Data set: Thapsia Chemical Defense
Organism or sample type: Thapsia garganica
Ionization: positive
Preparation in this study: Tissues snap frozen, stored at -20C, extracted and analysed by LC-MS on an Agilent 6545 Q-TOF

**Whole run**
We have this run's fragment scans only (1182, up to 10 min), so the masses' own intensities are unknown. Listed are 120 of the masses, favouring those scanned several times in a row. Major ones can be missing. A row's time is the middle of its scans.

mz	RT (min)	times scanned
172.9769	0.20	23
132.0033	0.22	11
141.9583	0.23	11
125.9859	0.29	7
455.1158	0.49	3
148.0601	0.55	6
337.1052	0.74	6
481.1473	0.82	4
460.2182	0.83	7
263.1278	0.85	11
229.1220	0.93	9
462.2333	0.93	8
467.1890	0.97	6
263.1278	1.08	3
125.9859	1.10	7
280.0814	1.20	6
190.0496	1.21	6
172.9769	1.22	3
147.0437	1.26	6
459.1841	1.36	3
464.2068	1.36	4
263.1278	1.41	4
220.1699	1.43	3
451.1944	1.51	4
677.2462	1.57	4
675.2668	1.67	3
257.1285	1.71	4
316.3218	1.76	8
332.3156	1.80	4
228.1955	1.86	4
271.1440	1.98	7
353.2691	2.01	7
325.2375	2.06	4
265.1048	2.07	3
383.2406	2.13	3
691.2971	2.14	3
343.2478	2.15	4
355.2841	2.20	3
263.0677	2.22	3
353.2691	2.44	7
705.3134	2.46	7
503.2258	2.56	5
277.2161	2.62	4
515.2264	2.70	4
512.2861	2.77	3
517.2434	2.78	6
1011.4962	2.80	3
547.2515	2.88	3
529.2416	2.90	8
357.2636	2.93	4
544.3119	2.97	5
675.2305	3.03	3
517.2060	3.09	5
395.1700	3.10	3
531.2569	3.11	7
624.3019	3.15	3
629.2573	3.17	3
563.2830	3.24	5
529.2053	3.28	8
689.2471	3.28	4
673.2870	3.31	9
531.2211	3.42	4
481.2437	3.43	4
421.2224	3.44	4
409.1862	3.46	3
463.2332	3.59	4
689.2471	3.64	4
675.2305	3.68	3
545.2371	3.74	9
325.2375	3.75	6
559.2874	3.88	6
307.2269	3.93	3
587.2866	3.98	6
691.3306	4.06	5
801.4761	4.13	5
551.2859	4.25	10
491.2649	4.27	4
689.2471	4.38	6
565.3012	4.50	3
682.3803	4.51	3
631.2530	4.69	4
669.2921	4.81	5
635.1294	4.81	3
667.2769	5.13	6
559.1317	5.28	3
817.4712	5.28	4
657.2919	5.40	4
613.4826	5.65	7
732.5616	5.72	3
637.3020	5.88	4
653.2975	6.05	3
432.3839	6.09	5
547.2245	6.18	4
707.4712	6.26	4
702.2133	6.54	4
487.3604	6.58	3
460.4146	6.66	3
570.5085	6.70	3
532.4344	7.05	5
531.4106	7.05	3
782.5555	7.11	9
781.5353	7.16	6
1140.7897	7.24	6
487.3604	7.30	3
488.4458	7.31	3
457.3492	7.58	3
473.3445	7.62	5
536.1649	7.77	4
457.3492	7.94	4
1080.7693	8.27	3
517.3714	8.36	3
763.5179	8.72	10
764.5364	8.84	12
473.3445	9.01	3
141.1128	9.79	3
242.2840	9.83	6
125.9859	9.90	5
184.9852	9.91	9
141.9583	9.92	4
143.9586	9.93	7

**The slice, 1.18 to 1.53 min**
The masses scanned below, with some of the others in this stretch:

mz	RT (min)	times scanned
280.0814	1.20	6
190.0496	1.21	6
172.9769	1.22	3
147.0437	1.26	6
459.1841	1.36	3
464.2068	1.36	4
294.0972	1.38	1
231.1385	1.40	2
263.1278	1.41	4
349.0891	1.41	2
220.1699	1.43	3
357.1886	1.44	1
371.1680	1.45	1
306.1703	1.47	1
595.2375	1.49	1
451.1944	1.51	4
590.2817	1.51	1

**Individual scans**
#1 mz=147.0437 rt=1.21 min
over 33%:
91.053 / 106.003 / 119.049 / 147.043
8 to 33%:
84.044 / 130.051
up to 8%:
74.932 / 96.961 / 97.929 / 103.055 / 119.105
Composition C9H7O2+; not identified further. (p = 0.98).
Annotated peaks: 147.043: C9H7O2+ (precursor); 119.049: C8H7O+; 103.055: C8H7+; 91.053: C7H7+

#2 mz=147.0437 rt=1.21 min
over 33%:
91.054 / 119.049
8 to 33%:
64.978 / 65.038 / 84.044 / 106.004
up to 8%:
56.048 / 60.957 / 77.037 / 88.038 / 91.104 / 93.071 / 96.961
Composition C9H7O2+; not identified further. (p = 1.00).
Annotated peaks: 119.049: C8H7O+; 91.054: C7H7+; 77.037: C6H5+; 65.038: C5H5+

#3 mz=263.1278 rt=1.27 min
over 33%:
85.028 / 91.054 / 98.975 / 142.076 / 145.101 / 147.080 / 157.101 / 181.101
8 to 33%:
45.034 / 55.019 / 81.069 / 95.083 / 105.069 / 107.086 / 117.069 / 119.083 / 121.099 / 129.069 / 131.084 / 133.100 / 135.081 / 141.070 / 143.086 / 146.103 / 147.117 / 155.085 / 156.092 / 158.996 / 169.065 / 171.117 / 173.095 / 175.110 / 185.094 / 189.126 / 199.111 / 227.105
Composition C15H19O4+; not identified further. (p = 1.00).
Annotated peaks: 227.105: C15H15O2+; 199.111: C14H15O+; 189.126: C13H17O+; 185.094: C13H13O+; 181.101: C14H13+; 175.110: C12H15O+; 173.095: C12H13O+; 171.117: C13H15+; 169.065: C12H9O+; 157.101: C12H13+; 156.092: C12H12+•; 155.085: C12H11+; 147.117: C11H15+; 147.080: C10H11O+; 145.101: C11H13+; 142.076: C11H10+•; 141.070: C11H9+; 135.081: C9H11O+; 133.100: C10H13+; 131.084: C10H11+; 129.069: C10H9+; 117.069: C9H9+; 107.086: C8H11+; 105.069: C8H9+; 91.054: C7H7+; 85.028: C4H5O2+; 81.069: C6H9+; 55.019: C3H3O+; 45.034: C2H5O+

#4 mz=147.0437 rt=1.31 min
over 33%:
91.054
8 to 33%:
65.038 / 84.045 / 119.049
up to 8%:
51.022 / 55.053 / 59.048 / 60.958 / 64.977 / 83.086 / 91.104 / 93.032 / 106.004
Composition C9H7O2+; not identified further. (p = 1.00).
Annotated peaks: 119.049: C8H7O+; 91.054: C7H7+; 65.038: C5H5+

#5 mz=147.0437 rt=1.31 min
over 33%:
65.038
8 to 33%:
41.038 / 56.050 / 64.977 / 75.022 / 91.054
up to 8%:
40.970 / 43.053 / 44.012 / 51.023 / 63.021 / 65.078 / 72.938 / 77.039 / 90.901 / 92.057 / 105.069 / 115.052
Composition C9H7O2+; not identified further. (p = 0.97).
Annotated peaks: 91.054: C7H7+; 65.038: C5H5+; 51.023: C4H3+

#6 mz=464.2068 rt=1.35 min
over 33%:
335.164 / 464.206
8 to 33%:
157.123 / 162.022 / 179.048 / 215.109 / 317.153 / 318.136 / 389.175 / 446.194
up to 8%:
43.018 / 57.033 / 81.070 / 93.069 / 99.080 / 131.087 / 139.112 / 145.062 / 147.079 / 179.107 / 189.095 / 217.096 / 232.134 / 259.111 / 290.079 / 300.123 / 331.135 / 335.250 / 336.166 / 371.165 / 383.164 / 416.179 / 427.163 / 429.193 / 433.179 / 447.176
Ion C19H34N3O8S+, likely [M+H]+ of C19H33N3O8S; structure open. (p = 0.97). Likely class: Carboxylic acids and derivatives.
Annotated peaks: 464.206: C19H34N3O8S+ (precursor); 446.194: C19H32N3O7S+; 389.175: C17H29N2O6S+; 335.164: C14H27N2O5S+; 318.136: C14H24NO5S+; 317.153: C14H25N2O4S+; 232.134: C14H18NO2+; 215.109: C11H19O2S+; 189.095: C9H17O2S+; 162.022: C5H8NO3S+; 157.123: C9H17O2+; 139.112: C9H15O+; 99.080: C6H11O+; 43.018: C2H3O+

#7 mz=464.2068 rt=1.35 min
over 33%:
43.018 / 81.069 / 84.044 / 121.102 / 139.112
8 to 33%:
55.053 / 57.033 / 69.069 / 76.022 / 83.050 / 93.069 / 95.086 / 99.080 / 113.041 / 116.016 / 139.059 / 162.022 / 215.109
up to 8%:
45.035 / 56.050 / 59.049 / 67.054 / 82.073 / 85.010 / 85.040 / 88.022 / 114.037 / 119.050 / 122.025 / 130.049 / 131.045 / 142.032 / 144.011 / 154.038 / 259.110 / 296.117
Ion C19H34N3O8S+, likely [M+H]+ of C19H33N3O8S; structure open. (p = 0.95). Likely class: Carboxylic acids and derivatives.
Annotated peaks: 259.110: C11H19N2O3S+; 215.109: C11H19O2S+; 162.022: C5H8NO3S+; 144.011: C5H6NO2S+; 142.032: C6H8NOS+; 139.112: C9H15O+; 139.059: C4H11O5+; 131.045: C4H7N2O3+; 130.049: C5H8NO3+; 121.102: C9H13+; 116.016: C4H6NOS+; 114.037: C5H8NS+; 113.041: C6H9S+; 99.080: C6H11O+; 95.086: C7H11+; 93.069: C7H9+; 88.022: C3H6NS+; 85.040: C3H5N2O+; 85.010: C4H5S+; 84.044: C4H6NO+; 81.069: C6H9+; 76.022: C2H6NS+; 69.069: C5H9+; 67.054: C5H7+; 59.049: C3H7O+; 57.033: C3H5O+; 56.050: C3H6N+; 55.053: C4H7+; 43.018: C2H3O+

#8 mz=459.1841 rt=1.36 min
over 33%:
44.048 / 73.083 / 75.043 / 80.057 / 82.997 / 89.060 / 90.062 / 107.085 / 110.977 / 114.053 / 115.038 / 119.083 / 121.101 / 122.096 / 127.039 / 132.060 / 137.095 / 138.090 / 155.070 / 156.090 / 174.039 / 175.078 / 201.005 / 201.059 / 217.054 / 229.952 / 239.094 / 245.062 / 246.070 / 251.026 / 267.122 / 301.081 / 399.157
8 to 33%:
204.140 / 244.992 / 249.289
Composition C19H32NaO11+; not identified further. A better scan would help confirm this.

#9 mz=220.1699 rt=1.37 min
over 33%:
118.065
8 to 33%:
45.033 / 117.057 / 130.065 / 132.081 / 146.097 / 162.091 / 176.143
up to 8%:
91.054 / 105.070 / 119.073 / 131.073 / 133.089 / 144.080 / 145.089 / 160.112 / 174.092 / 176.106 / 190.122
Ion C14H22NO+, likely [M+H]+ of C14H21NO; structure open. (p = 0.75).
Annotated peaks: 190.122: C12H16NO+; 176.143: C12H18N+; 176.106: C11H14NO+; 162.091: C10H12NO+; 160.112: C11H14N+; 146.097: C10H12N+; 132.081: C9H10N+; 118.065: C8H8N+; 91.054: C7H7+; 45.033: C2H5O+

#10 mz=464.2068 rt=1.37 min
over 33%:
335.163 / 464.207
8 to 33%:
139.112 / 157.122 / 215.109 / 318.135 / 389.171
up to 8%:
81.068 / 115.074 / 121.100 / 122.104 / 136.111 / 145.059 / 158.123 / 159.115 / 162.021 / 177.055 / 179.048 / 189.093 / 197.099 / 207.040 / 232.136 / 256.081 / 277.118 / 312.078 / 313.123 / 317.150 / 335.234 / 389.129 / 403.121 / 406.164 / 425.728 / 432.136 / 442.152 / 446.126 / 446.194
Ion C19H34N3O8S+, likely [M+H]+ of C19H33N3O8S; structure open. (p = 0.95). Likely class: Carboxylic acids and derivatives.
Annotated peaks: 464.207: C19H34N3O8S+ (precursor); 446.194: C19H32N3O7S+; 406.164: C16H28N3O7S+; 389.171: C17H29N2O6S+; 335.163: C14H27N2O5S+; 318.135: C14H24NO5S+; 256.081: C11H14NO6+; 232.136: C11H22NO2S+; 215.109: C11H19O2S+; 207.040: C9H7N2O4+; 197.099: C11H17OS+; 162.021: C5H8NO3S+; 157.122: C9H17O2+; 139.112: C9H15O+; 121.100: C9H13+

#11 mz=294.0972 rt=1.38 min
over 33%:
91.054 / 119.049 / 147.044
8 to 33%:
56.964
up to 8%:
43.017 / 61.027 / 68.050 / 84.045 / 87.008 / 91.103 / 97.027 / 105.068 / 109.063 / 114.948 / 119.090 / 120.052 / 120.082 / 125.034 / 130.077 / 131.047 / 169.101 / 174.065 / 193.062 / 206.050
Tentative composition C14H16NO6+. (p = 0.88).
Annotated peaks: 147.044: C9H7O2+; 119.049: C8H7O+; 91.054: C7H7+; 43.017: C2H3O+

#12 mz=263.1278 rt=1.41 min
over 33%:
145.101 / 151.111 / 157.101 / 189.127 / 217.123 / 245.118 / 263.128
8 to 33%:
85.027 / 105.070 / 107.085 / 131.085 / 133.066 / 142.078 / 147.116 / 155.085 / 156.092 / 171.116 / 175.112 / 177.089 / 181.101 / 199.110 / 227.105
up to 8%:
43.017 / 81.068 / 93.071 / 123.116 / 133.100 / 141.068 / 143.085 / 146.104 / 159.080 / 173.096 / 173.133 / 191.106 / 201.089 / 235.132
Ion C15H19O4+, likely [M+H]+ of C15H18O4; structure open. (p = 0.90).
Annotated peaks: 263.128: C15H19O4+ (precursor); 245.118: C15H17O3+; 235.132: C14H19O3+; 227.105: C15H15O2+; 217.123: C14H17O2+; 201.089: C13H13O2+; 199.110: C14H15O+; 189.127: C13H17O+; 181.101: C14H13+; 175.112: C12H15O+; 173.133: C13H17+; 173.096: C12H13O+; 171.116: C13H15+; 159.080: C11H11O+; 157.101: C12H13+; 156.092: C12H12+•; 155.085: C12H11+; 151.111: C10H15O+; 147.116: C11H15+; 145.101: C11H13+; 143.085: C11H11+; 142.078: C11H10+•; 133.100: C10H13+; 131.085: C10H11+; 123.116: C9H15+; 107.085: C8H11+; 105.070: C8H9+; 85.027: C4H5O2+; 81.068: C6H9+; 43.017: C2H3O+

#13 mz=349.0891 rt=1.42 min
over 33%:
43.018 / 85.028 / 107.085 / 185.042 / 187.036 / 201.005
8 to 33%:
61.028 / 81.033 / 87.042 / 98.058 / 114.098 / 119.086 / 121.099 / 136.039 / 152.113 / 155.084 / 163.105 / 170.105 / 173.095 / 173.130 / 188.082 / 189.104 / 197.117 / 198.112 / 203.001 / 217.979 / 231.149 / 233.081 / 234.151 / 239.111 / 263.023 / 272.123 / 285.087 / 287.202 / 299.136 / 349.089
Ion C15H18NaO8+, likely [M+Na]+ of C15H18O8; structure open. (p = 0.82).
Candidates for C15H18O8 [M+Na]+, with the chance of each: O=C(O)C=Cc1ccccc1OC1OC(CO)C(O)C(O)C1O (10%); O=C(O)C=Cc1ccc(OC2OC(CO)C(O)C(O)C2O)cc1 (8%); Coumaroyl Hexoside, O=C(C=Cc1ccc(O)cc1)OC1OC(CO)C(O)C(O)C1O (7%); O=C(C=C(O)c1ccccc1)OC1OC(CO)C(O)C(O)C1O (3%); not listed (72%)
Annotated peaks: 349.089: C15H18NaO8+ (precursor); 233.081: C13H13O4+; 197.117: C11H17O3+; 188.082: C12H12O2+•; 187.036: C9H8NaO3+; 185.042: C6H10NaO5+; 173.095: C12H13O+; 155.084: C12H11+; 119.086: C9H11+; 107.085: C8H11+; 85.028: C4H5O2+; 81.033: C5H5O+; 61.028: C2H5O2+; 43.018: C2H3O+

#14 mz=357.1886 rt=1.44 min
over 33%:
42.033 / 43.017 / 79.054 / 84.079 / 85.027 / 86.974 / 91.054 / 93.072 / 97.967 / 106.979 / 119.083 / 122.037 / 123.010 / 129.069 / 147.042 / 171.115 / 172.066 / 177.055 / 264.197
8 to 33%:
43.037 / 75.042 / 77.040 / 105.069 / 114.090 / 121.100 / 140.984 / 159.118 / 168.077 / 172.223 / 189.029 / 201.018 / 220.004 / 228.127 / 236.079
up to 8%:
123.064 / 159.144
Fragments with one fitting formula: 129.069 C10H9+, 121.100 C9H13+, 105.069 C8H9+, 91.054 C7H7+, 79.054 C6H7+, 43.017 C2H3O+, 42.033 C2H4N+. Commonly read as 91.054 (benzyl or tropylium), though other structures fit. No confident formula. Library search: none.

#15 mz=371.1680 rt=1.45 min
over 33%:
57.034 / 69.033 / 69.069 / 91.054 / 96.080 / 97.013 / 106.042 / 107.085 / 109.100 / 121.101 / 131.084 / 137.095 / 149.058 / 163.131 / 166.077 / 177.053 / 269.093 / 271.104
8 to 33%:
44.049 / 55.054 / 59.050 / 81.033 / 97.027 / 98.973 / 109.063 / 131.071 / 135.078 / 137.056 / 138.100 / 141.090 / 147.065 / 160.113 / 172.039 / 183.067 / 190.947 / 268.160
Tentative composition C16H28NaO8+. A better scan would help confirm this. (p = 0.81).
Annotated peaks: 177.053: C8H10NaO3+; 166.077: C13H10+•; 163.131: C8H19O3+; 149.058: C7H10NaO2+; 147.065: C6H11O4+; 141.090: C8H13O2+; 137.095: C9H13O+; 137.056: C6H10NaO2+; 135.078: C7H12NaO+; 131.084: C10H11+; 121.101: C9H13+; 109.100: C8H13+; 109.063: C7H9O+; 107.085: C8H11+; 97.027: C5H5O2+; 91.054: C7H7+; 81.033: C5H5O+; 69.069: C5H9+; 69.033: C4H5O+; 59.050: C3H7O+; 57.034: C3H5O+; 55.054: C4H7+

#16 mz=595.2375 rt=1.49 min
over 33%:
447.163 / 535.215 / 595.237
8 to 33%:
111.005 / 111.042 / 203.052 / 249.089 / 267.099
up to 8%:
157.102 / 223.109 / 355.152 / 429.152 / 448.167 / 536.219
Ion C27H40NaO13+, likely [M+Na]+ of C27H40O13; structure open. (p = 0.99). Likely class: Prenol lipids.
Annotated peaks: 595.237: C27H40NaO13+ (precursor); 447.163: C21H28NaO9+; 429.152: C21H26NaO8+; 355.152: C19H24NaO5+; 203.052: C6H12NaO6+; 111.042: C4H8NaO2+; 111.005: C3H4NaO3+

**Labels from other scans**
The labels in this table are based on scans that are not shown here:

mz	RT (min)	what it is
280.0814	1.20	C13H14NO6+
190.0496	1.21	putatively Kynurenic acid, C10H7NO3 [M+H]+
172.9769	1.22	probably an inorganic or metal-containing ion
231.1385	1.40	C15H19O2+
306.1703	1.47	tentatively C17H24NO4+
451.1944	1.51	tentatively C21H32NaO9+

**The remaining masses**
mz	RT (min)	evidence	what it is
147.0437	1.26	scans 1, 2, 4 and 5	C9H7O2+
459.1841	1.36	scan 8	probably C19H32NaO11+
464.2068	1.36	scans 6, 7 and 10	probably C19H33N3O8S [M+H]+
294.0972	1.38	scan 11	tentatively C14H16NO6+
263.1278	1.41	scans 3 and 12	probably C15H18O4 [M+H]+
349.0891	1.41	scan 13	probably C15H18O8 [M+Na]+
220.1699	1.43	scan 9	probably C14H21NO [M+H]+
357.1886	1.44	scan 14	no label
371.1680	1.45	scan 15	tentatively C16H28NaO8+
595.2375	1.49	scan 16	probably C27H40O13 [M+Na]+
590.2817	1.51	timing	probably [M+NH4]+ of the molecule that gives 595.2375 (C27H40O13)

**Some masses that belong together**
- At 1.49 min, 2 masses probably come from one molecule, C27H40O13: 595.2375 [M+Na]+ and 590.2817 [M+NH4]+.